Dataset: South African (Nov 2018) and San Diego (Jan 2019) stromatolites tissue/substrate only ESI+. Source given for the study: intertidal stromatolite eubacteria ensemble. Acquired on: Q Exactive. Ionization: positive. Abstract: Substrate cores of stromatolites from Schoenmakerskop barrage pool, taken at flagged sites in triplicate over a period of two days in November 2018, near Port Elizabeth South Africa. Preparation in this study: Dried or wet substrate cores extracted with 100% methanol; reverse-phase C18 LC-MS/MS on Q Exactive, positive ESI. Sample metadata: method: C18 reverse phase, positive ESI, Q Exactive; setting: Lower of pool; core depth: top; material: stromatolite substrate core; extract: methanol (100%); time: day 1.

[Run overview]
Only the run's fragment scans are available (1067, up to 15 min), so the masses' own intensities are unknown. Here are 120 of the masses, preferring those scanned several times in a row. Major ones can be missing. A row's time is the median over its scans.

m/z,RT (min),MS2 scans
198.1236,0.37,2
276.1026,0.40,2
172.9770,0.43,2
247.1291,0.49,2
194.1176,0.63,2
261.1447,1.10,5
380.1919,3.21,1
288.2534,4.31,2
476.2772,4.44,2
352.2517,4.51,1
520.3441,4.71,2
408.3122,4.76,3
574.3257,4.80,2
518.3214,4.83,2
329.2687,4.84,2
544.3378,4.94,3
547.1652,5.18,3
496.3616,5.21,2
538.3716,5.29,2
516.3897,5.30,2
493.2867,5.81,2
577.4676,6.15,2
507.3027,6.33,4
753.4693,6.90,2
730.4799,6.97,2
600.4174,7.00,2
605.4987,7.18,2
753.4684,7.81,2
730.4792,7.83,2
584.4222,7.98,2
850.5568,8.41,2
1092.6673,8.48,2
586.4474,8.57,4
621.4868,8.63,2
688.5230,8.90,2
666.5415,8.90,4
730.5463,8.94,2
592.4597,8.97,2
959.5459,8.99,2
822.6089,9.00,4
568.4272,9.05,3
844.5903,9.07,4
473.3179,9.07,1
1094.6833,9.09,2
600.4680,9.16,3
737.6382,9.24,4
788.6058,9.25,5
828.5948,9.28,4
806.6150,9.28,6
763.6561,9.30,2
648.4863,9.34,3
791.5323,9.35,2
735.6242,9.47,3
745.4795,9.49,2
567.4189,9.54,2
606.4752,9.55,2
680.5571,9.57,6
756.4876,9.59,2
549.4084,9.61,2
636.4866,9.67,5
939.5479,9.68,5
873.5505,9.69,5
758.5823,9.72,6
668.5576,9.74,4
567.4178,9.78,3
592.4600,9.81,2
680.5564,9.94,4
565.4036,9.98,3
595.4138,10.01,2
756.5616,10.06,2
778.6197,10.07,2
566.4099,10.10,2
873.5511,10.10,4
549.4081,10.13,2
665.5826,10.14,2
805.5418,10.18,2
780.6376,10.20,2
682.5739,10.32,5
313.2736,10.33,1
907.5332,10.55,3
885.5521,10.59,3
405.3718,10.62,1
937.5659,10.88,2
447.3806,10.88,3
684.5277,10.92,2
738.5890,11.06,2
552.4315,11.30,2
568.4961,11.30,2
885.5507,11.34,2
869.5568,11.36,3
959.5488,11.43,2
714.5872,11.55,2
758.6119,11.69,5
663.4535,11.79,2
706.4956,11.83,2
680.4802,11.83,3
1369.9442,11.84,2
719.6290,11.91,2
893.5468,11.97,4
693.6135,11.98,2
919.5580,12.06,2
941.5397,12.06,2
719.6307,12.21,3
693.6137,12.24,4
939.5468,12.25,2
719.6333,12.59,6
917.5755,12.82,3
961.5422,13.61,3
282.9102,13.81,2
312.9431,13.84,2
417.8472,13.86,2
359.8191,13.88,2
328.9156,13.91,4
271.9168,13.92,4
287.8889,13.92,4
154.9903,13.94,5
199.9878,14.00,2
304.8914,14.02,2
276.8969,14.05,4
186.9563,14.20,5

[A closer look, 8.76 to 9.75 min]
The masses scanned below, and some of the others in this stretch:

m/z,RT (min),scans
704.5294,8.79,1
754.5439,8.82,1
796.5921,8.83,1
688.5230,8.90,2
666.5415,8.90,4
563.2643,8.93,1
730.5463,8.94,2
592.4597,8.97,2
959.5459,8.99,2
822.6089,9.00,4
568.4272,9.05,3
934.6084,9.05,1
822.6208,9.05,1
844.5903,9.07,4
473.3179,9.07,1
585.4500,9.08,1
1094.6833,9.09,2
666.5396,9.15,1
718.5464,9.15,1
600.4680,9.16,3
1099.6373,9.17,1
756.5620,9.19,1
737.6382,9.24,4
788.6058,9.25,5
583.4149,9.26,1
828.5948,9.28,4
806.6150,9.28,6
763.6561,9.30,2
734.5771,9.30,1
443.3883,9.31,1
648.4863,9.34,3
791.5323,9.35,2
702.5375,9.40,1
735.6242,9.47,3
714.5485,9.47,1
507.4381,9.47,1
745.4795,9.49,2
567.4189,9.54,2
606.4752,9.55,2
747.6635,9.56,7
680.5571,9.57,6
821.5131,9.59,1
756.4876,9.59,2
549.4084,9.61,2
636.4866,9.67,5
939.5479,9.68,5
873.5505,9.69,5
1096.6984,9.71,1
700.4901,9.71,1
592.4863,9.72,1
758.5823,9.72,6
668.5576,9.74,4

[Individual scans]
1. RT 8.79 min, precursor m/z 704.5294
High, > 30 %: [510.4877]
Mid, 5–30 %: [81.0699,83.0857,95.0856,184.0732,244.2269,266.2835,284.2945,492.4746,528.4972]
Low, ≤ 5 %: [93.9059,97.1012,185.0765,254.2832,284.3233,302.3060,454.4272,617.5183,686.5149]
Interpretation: Tentatively Alpha-Galactouronosylceramide II, CCCCCCCCCCCCCCCC(O)C(COC1OC(C(=O)O)C(O)C(O)C1O)NC(=O)C(O)CCCCCCCCCCCC or a related isomer (C38H73NO10, [M+H]+). Class: Sphingolipids.
Peak formulas, by exact mass: m/z 528.4972 C32H66NO4+; m/z 510.4877 C32H64NO3+; m/z 284.2945 C18H38NO+; m/z 266.2835 C18H36N+; m/z 244.2269 C14H30NO2+; m/z 95.0856 C7H11+; m/z 83.0857 C6H11+; m/z 81.0699 C6H9+

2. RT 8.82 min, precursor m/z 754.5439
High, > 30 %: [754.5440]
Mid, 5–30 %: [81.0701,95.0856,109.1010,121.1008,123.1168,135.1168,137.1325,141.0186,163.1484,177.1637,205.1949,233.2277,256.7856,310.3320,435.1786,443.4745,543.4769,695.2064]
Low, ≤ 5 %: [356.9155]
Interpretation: Probably HexCer 34:1;O4, C40H77NO10, as [M+Na]+. Another ion of the same compound would help confirm this.
Peak formulas, by exact mass: m/z 754.5440 C40H77NNaO10+ (precursor); m/z 205.1949 C15H25+; m/z 177.1637 C13H21+; m/z 163.1484 C12H19+; m/z 141.0186 C6H5O4+; m/z 137.1325 C10H17+; m/z 135.1168 C10H15+; m/z 123.1168 C9H15+; m/z 121.1008 C9H13+; m/z 109.1010 C8H13+; m/z 95.0856 C7H11+; m/z 81.0701 C6H9+

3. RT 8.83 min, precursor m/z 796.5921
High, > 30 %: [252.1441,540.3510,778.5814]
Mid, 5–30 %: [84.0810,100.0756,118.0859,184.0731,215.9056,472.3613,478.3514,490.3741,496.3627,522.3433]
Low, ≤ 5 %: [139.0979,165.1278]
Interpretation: Best ion formula, uncertain: C45H82NO10+.
Peak formulas, by exact mass: m/z 778.5814 C45H80NO9+; m/z 540.3510 C29H50NO8+; m/z 522.3433 C29H48NO7+; m/z 496.3627 C28H50NO6+; m/z 490.3741 C26H52NO7+; m/z 478.3514 C28H48NO5+; m/z 472.3613 C26H50NO6+; m/z 252.1441 C10H22NO6+; m/z 165.1278 C11H17O+; m/z 118.0859 C5H12NO2+; m/z 100.0756 C5H10NO+; m/z 84.0810 C5H10N+

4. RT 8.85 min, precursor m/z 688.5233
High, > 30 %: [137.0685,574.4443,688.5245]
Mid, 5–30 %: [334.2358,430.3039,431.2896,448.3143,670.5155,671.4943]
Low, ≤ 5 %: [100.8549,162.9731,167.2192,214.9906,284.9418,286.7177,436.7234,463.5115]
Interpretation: Candidate ion formulas, none certain: C38H71N3NaO6+ 0.09.

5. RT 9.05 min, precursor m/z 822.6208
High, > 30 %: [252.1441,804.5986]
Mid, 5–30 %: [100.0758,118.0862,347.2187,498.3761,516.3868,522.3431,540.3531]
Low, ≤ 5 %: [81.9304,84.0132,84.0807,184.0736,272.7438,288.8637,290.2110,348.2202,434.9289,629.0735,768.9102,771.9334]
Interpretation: Low-mass fragments fit 118.0862 C5H12NO2+, 100.0758 C5H10NO+.

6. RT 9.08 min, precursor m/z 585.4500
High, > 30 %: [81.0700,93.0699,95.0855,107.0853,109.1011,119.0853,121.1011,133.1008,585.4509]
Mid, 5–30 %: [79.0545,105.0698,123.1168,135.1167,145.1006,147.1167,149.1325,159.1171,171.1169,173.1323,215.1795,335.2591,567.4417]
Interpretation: Best ion formula, uncertain: C37H61O5+.
Peak formulas, by exact mass: m/z 585.4509 C37H61O5+ (precursor); m/z 567.4417 C37H59O4+; m/z 335.2591 C21H35O3+; m/z 215.1795 C16H23+; m/z 173.1323 C13H17+; m/z 171.1169 C13H15+; m/z 159.1171 C12H15+; m/z 149.1325 C11H17+; m/z 147.1167 C11H15+; m/z 145.1006 C11H13+; m/z 135.1167 C10H15+; m/z 133.1008 C10H13+; m/z 123.1168 C9H15+; m/z 121.1011 C9H13+; m/z 119.0853 C9H11+; m/z 109.1011 C8H13+; m/z 107.0853 C8H11+; m/z 105.0698 C8H9+; m/z 95.0855 C7H11+; m/z 93.0699 C7H9+; m/z 81.0700 C6H9+; m/z 79.0545 C6H7+

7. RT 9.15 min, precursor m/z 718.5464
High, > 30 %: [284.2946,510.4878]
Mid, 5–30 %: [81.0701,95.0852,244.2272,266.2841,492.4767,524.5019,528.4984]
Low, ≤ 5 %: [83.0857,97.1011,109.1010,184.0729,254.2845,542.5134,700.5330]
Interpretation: Ion C39H76NO10+, likely [M+H]+ of C39H75NO10; structure open. Class: Sphingolipids.
Possible structures for C39H75NO10 [M+H]+ (probability): CCCCCCCCCCCCCCCC(O)C(COC1OC(C(=O)OC)C(O)C(O)C1O)NC(=O)C(O)CCCCCCCCCCCC 0.16; something else 0.84
Peak formulas, by exact mass: m/z 528.4984 C32H66NO4+; m/z 524.5019 C33H66NO3+; m/z 510.4878 C32H64NO3+; m/z 492.4767 C32H62NO2+; m/z 284.2946 C18H38NO+; m/z 266.2841 C18H36N+; m/z 254.2845 C17H36N+; m/z 244.2272 C14H30NO2+; m/z 109.1010 C8H13+; m/z 97.1011 C7H13+; m/z 95.0852 C7H11+; m/z 83.0857 C6H11+; m/z 81.0701 C6H9+

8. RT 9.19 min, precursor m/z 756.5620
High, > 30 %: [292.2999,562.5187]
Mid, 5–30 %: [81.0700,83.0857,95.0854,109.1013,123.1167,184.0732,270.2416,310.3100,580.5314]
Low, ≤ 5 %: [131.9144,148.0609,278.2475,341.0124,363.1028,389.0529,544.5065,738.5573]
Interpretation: Tentatively CCCCC=CCCCCCCCCC(O)C(=O)NC(COC1OC(C(=O)O)C(O)C(O)C1O)C(O)CCCCCCCCCC=CCCCCCC or a related isomer (C42H77NO10, [M+H]+). Class: Sphingolipids.
Possible structures for C42H77NO10 [M+H]+ (probability): CCCCC=CCCCCCCCCC(O)C(=O)NC(COC1OC(C(=O)O)C(O)C(O)C1O)C(O)CCCCCCCCCC=CCCCCCC 0.20; something else 0.80
Peak formulas, by exact mass: m/z 580.5314 C36H70NO4+; m/z 562.5187 C36H68NO3+; m/z 310.3100 C20H40NO+; m/z 292.2999 C20H38N+; m/z 270.2416 C16H32NO2+; m/z 123.1167 C9H15+; m/z 109.1013 C8H13+; m/z 95.0854 C7H11+; m/z 83.0857 C6H11+; m/z 81.0700 C6H9+

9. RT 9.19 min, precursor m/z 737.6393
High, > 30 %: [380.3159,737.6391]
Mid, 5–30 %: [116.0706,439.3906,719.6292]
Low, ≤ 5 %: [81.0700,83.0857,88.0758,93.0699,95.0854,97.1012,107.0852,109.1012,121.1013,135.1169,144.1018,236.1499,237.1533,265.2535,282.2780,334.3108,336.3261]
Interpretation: Precursor loses H2O to 719.6292. Candidate ion formulas, none certain: C44H85N2O6+ 0.68. If right, neutral C44H84N2O6, [M+H]+. Assuming C44H85N2O6+: assigned product ions: 719.6292 C44H83N2O5+, 439.3906 C26H51N2O3+, 380.3159 C23H42NO3+, 265.2535 C18H33O+, 236.1499 C10H22NO5+, 121.1013 C9H13+, 116.0706 C5H10NO2+, 97.1012 C7H13+, 95.0854 C7H11+, 88.0758 C4H10NO+, 83.0857 C6H11+, 81.0700 C6H9+.

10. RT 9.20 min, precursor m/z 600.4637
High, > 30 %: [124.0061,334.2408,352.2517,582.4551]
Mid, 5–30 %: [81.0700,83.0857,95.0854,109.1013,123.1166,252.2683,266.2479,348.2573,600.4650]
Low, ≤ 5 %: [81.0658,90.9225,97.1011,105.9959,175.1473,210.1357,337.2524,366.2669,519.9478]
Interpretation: Precursor loses H2O to 582.4551. Low-mass fragments fit 123.1166 C9H15+, 109.1013 C8H13+, 95.0854 C7H11+, 83.0857 C6H11+, 81.0700 C6H9+. Candidate ion formulas, none certain: C36H63N3O2P+ 0.25.

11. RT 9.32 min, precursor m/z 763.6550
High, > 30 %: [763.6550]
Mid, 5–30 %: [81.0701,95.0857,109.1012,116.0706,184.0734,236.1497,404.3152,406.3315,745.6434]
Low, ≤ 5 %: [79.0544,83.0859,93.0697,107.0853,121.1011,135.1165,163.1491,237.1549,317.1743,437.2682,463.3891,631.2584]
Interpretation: Best ion formula, uncertain: C46H87N2O6+.
Peak formulas, by exact mass: m/z 763.6550 C46H87N2O6+ (precursor); m/z 745.6434 C46H85N2O5+; m/z 463.3891 C28H51N2O3+; m/z 406.3315 C25H44NO3+; m/z 404.3152 C25H42NO3+; m/z 317.1743 C19H25O4+; m/z 236.1497 C10H22NO5+; m/z 135.1165 C10H15+; m/z 121.1011 C9H13+; m/z 116.0706 C5H10NO2+; m/z 109.1012 C8H13+; m/z 107.0853 C8H11+; m/z 95.0857 C7H11+; m/z 93.0697 C7H9+; m/z 83.0859 C6H11+; m/z 81.0701 C6H9+; m/z 79.0544 C6H7+

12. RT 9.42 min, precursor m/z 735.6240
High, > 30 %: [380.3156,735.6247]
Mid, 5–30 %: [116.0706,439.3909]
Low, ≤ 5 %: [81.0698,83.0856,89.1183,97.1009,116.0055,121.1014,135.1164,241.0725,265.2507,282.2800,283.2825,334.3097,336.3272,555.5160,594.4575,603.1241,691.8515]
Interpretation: Low-mass fragments fit 135.1164 C10H15+, 116.0706 C5H10NO2+, 97.1009 C7H13+, 83.0856 C6H11+, 81.0698 C6H9+. Candidate ion formulas, none certain: C44H83N2O6+ 0.29.

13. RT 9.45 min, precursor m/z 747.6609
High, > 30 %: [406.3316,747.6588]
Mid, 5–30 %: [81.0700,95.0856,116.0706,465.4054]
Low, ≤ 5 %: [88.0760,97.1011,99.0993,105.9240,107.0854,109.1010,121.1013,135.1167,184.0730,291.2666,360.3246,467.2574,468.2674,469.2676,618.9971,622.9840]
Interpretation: Low-mass fragments fit 116.0706 C5H10NO2+, 109.1010 C8H13+, 95.0856 C7H11+, 81.0700 C6H9+. Candidate ion formulas, none certain: C46H87N2O5+ 0.22.

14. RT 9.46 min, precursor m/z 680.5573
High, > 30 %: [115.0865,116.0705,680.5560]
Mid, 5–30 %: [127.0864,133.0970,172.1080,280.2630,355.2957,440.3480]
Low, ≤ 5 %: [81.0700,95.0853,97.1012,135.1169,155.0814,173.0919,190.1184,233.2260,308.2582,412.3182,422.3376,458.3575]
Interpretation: Best ion formula, uncertain: C39H74N3O6+.
Peak formulas, by exact mass: m/z 680.5560 C39H74N3O6+ (precursor); m/z 440.3480 C24H46N3O4+; m/z 355.2957 C20H39N2O3+; m/z 308.2582 C19H34NO2+; m/z 280.2630 C18H34NO+; m/z 172.1080 C7H14N3O2+; m/z 133.0970 C5H13N2O2+; m/z 127.0864 C6H11N2O+; m/z 116.0705 C5H10NO2+; m/z 115.0865 C5H11N2O+

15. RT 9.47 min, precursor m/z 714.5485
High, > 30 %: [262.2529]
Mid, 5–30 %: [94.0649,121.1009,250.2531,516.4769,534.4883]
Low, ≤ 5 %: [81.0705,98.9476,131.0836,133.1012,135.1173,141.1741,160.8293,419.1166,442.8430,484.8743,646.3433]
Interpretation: Tentatively the lipid HexCer 34:2;O3 (C40H75NO9, [M+H]+).
Peak formulas, by exact mass: m/z 534.4883 C34H64NO3+; m/z 516.4769 C34H62NO2+; m/z 262.2529 C18H32N+; m/z 250.2531 C17H32N+; m/z 135.1173 C10H15+; m/z 133.1012 C10H13+; m/z 121.1009 C9H13+; m/z 94.0649 C6H8N+

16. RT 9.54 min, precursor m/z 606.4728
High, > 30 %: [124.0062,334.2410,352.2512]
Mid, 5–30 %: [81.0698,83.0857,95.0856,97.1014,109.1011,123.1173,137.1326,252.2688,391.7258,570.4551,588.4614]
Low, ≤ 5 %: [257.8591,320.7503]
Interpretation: Ion C33H68NO6S+, likely [M+H]+ of C33H67NO6S; structure open.
Possible structures for C33H67NO6S [M+H]+ (probability): CC(C)CCCCCCCCCCCC(O)C(=O)NC(CS(=O)(=O)O)C(O)CCCCCCCCCCCC(C)C (in silico) 0.07; CCCCCCCCCCCCCCC(O)C(=O)NC(CS(=O)(=O)O)C(O)CCCCCCCCCCCCCC 0.04; something else 0.89
Peak formulas, by exact mass: m/z 570.4551 C33H64NO4S+; m/z 352.2512 C17H38NO4S+; m/z 334.2410 C17H36NO3S+; m/z 252.2688 C17H34N+; m/z 137.1326 C10H17+; m/z 124.0062 C2H6NO3S+; m/z 123.1173 C9H15+; m/z 109.1011 C8H13+; m/z 97.1014 C7H13+; m/z 95.0856 C7H11+; m/z 83.0857 C6H11+; m/z 81.0698 C6H9+

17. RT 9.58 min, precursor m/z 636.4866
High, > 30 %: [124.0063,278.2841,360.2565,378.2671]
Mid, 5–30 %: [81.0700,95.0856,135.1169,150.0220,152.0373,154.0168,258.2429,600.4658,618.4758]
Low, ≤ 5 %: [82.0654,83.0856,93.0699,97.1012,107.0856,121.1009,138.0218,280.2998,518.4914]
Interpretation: Ion C34H70NO7S+, likely [M+H]+ of C34H69NO7S; structure open.
Peak formulas, by exact mass: m/z 618.4758 C34H68NO6S+; m/z 600.4658 C34H66NO5S+; m/z 378.2671 C19H40NO4S+; m/z 360.2565 C19H38NO3S+; m/z 278.2841 C19H36N+; m/z 258.2429 C15H32NO2+; m/z 154.0168 C3H8NO4S+; m/z 152.0373 C4H10NO3S+; m/z 150.0220 C4H8NO3S+; m/z 138.0218 C3H8NO3S+; m/z 135.1169 C10H15+; m/z 124.0063 C2H6NO3S+; m/z 121.1009 C9H13+; m/z 97.1012 C7H13+; m/z 95.0856 C7H11+; m/z 93.0699 C7H9+; m/z 83.0856 C6H11+; m/z 81.0700 C6H9+

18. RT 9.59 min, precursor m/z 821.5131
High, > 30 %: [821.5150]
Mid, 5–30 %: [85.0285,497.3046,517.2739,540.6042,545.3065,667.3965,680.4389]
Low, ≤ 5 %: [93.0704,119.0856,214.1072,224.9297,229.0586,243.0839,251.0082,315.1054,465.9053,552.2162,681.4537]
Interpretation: Low-mass fragments fit 119.0856 C9H11+, 93.0704 C7H9+, 85.0285 C4H5O2+.

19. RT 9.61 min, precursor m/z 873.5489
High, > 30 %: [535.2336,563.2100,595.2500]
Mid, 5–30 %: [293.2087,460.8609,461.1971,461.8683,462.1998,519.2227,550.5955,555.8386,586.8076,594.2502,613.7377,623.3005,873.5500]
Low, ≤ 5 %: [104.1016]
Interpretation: Best ion formula, uncertain: C54H73N4O6+. A better scan would help confirm this.

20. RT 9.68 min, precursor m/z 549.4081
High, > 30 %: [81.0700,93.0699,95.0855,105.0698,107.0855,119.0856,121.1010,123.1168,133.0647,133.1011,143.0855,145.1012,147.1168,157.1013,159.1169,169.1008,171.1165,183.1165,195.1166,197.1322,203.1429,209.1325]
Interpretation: Best ion formula, uncertain: C40H53O+. Class: Prenol lipids.
Peak formulas, by exact mass: m/z 209.1325 C16H17+; m/z 203.1429 C14H19O+; m/z 197.1322 C15H17+; m/z 195.1166 C15H15+; m/z 183.1165 C14H15+; m/z 171.1165 C13H15+; m/z 169.1008 C13H13+; m/z 159.1169 C12H15+; m/z 157.1013 C12H13+; m/z 147.1168 C11H15+; m/z 145.1012 C11H13+; m/z 143.0855 C11H11+; m/z 133.1011 C10H13+; m/z 133.0647 C9H9O+; m/z 123.1168 C9H15+; m/z 121.1010 C9H13+; m/z 119.0856 C9H11+; m/z 107.0855 C8H11+; m/z 105.0698 C8H9+; m/z 95.0855 C7H11+; m/z 93.0699 C7H9+; m/z 81.0700 C6H9+

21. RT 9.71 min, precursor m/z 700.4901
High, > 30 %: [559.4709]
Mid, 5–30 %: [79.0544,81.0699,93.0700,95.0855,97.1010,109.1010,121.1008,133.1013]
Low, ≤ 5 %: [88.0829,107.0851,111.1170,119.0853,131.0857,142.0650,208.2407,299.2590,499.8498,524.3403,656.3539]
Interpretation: [M+H]+ of PE 33:3, C38H70NO8P (rule-based lipid annotation).
Peak formulas, by exact mass: m/z 559.4709 C36H63O4+; m/z 299.2590 C18H35O3+; m/z 133.1013 C10H13+; m/z 131.0857 C10H11+; m/z 121.1008 C9H13+; m/z 111.1170 C8H15+; m/z 109.1010 C8H13+; m/z 107.0851 C8H11+; m/z 97.1010 C7H13+; m/z 95.0855 C7H11+; m/z 93.0700 C7H9+; m/z 81.0699 C6H9+; m/z 79.0544 C6H7+

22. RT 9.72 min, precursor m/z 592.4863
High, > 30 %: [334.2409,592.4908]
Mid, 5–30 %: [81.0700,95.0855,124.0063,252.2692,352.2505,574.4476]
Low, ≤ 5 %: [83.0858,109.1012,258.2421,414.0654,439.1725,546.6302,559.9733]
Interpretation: Low-mass fragments fit 109.1012 C8H13+, 95.0855 C7H11+, 83.0858 C6H11+, 81.0700 C6H9+.

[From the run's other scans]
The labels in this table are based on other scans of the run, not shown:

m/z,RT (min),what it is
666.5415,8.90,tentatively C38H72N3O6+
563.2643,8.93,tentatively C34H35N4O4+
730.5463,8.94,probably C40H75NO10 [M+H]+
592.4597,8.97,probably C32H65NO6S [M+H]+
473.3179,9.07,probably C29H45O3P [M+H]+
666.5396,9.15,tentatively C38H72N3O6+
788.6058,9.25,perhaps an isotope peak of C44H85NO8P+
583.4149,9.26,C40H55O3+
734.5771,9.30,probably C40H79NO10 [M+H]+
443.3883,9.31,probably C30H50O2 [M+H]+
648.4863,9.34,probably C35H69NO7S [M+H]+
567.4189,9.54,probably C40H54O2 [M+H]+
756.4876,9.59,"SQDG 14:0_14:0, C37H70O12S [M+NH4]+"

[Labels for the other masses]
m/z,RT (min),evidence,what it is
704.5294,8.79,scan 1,"tentatively Alpha-Galactouronosylceramide II or an isomer, C38H73NO10 [M+H]+"
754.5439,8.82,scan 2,"likely HexCer 34:1;O4, C40H77NO10 [M+Na]+"
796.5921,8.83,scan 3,tentatively C45H82NO10+
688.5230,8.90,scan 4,no label
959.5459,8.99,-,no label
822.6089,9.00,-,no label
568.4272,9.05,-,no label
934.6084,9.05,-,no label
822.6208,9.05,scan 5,no label
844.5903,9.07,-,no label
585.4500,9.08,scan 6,tentatively C37H61O5+
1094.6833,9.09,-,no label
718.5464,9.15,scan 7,probably C39H75NO10 [M+H]+
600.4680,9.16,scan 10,no label
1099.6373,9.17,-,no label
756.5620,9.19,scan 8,"tentatively CCCCC=CCCCCCCCCC(O)C(=O)NC(COC1OC(C(=O)O)C(O)C(O)C1O)C(O)CCCCCCCCCC=CCCCCCC or an isomer, C42H77NO10 [M+H]+"
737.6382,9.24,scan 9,no label
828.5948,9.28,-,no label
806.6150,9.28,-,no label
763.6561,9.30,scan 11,tentatively C46H87N2O6+
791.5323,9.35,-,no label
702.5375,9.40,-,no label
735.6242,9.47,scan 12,no label
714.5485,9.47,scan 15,"tentatively HexCer 34:2;O3, C40H75NO9 [M+H]+"
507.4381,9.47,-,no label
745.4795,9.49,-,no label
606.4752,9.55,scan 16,probably C33H67NO6S [M+H]+
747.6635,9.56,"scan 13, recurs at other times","no label (perhaps background, or a peak's tail)"
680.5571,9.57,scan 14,tentatively C39H74N3O6+
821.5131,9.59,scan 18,no label
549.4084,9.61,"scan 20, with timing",probably [M+H-H2O]+ of the molecule that gives 567.4189 (C40H54O2)
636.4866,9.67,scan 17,probably C34H69NO7S [M+H]+
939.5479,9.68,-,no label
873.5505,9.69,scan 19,tentatively C54H73N4O6+
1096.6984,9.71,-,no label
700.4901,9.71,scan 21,"PE 33:3, C38H70NO8P [M+H]+"
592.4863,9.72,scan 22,no label
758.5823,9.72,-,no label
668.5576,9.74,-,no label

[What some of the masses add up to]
- At 9.54 min, 2 masses probably come from one molecule, C40H54O2: 567.4189 [M+H]+ and 549.4084 [M+H-H2O]+.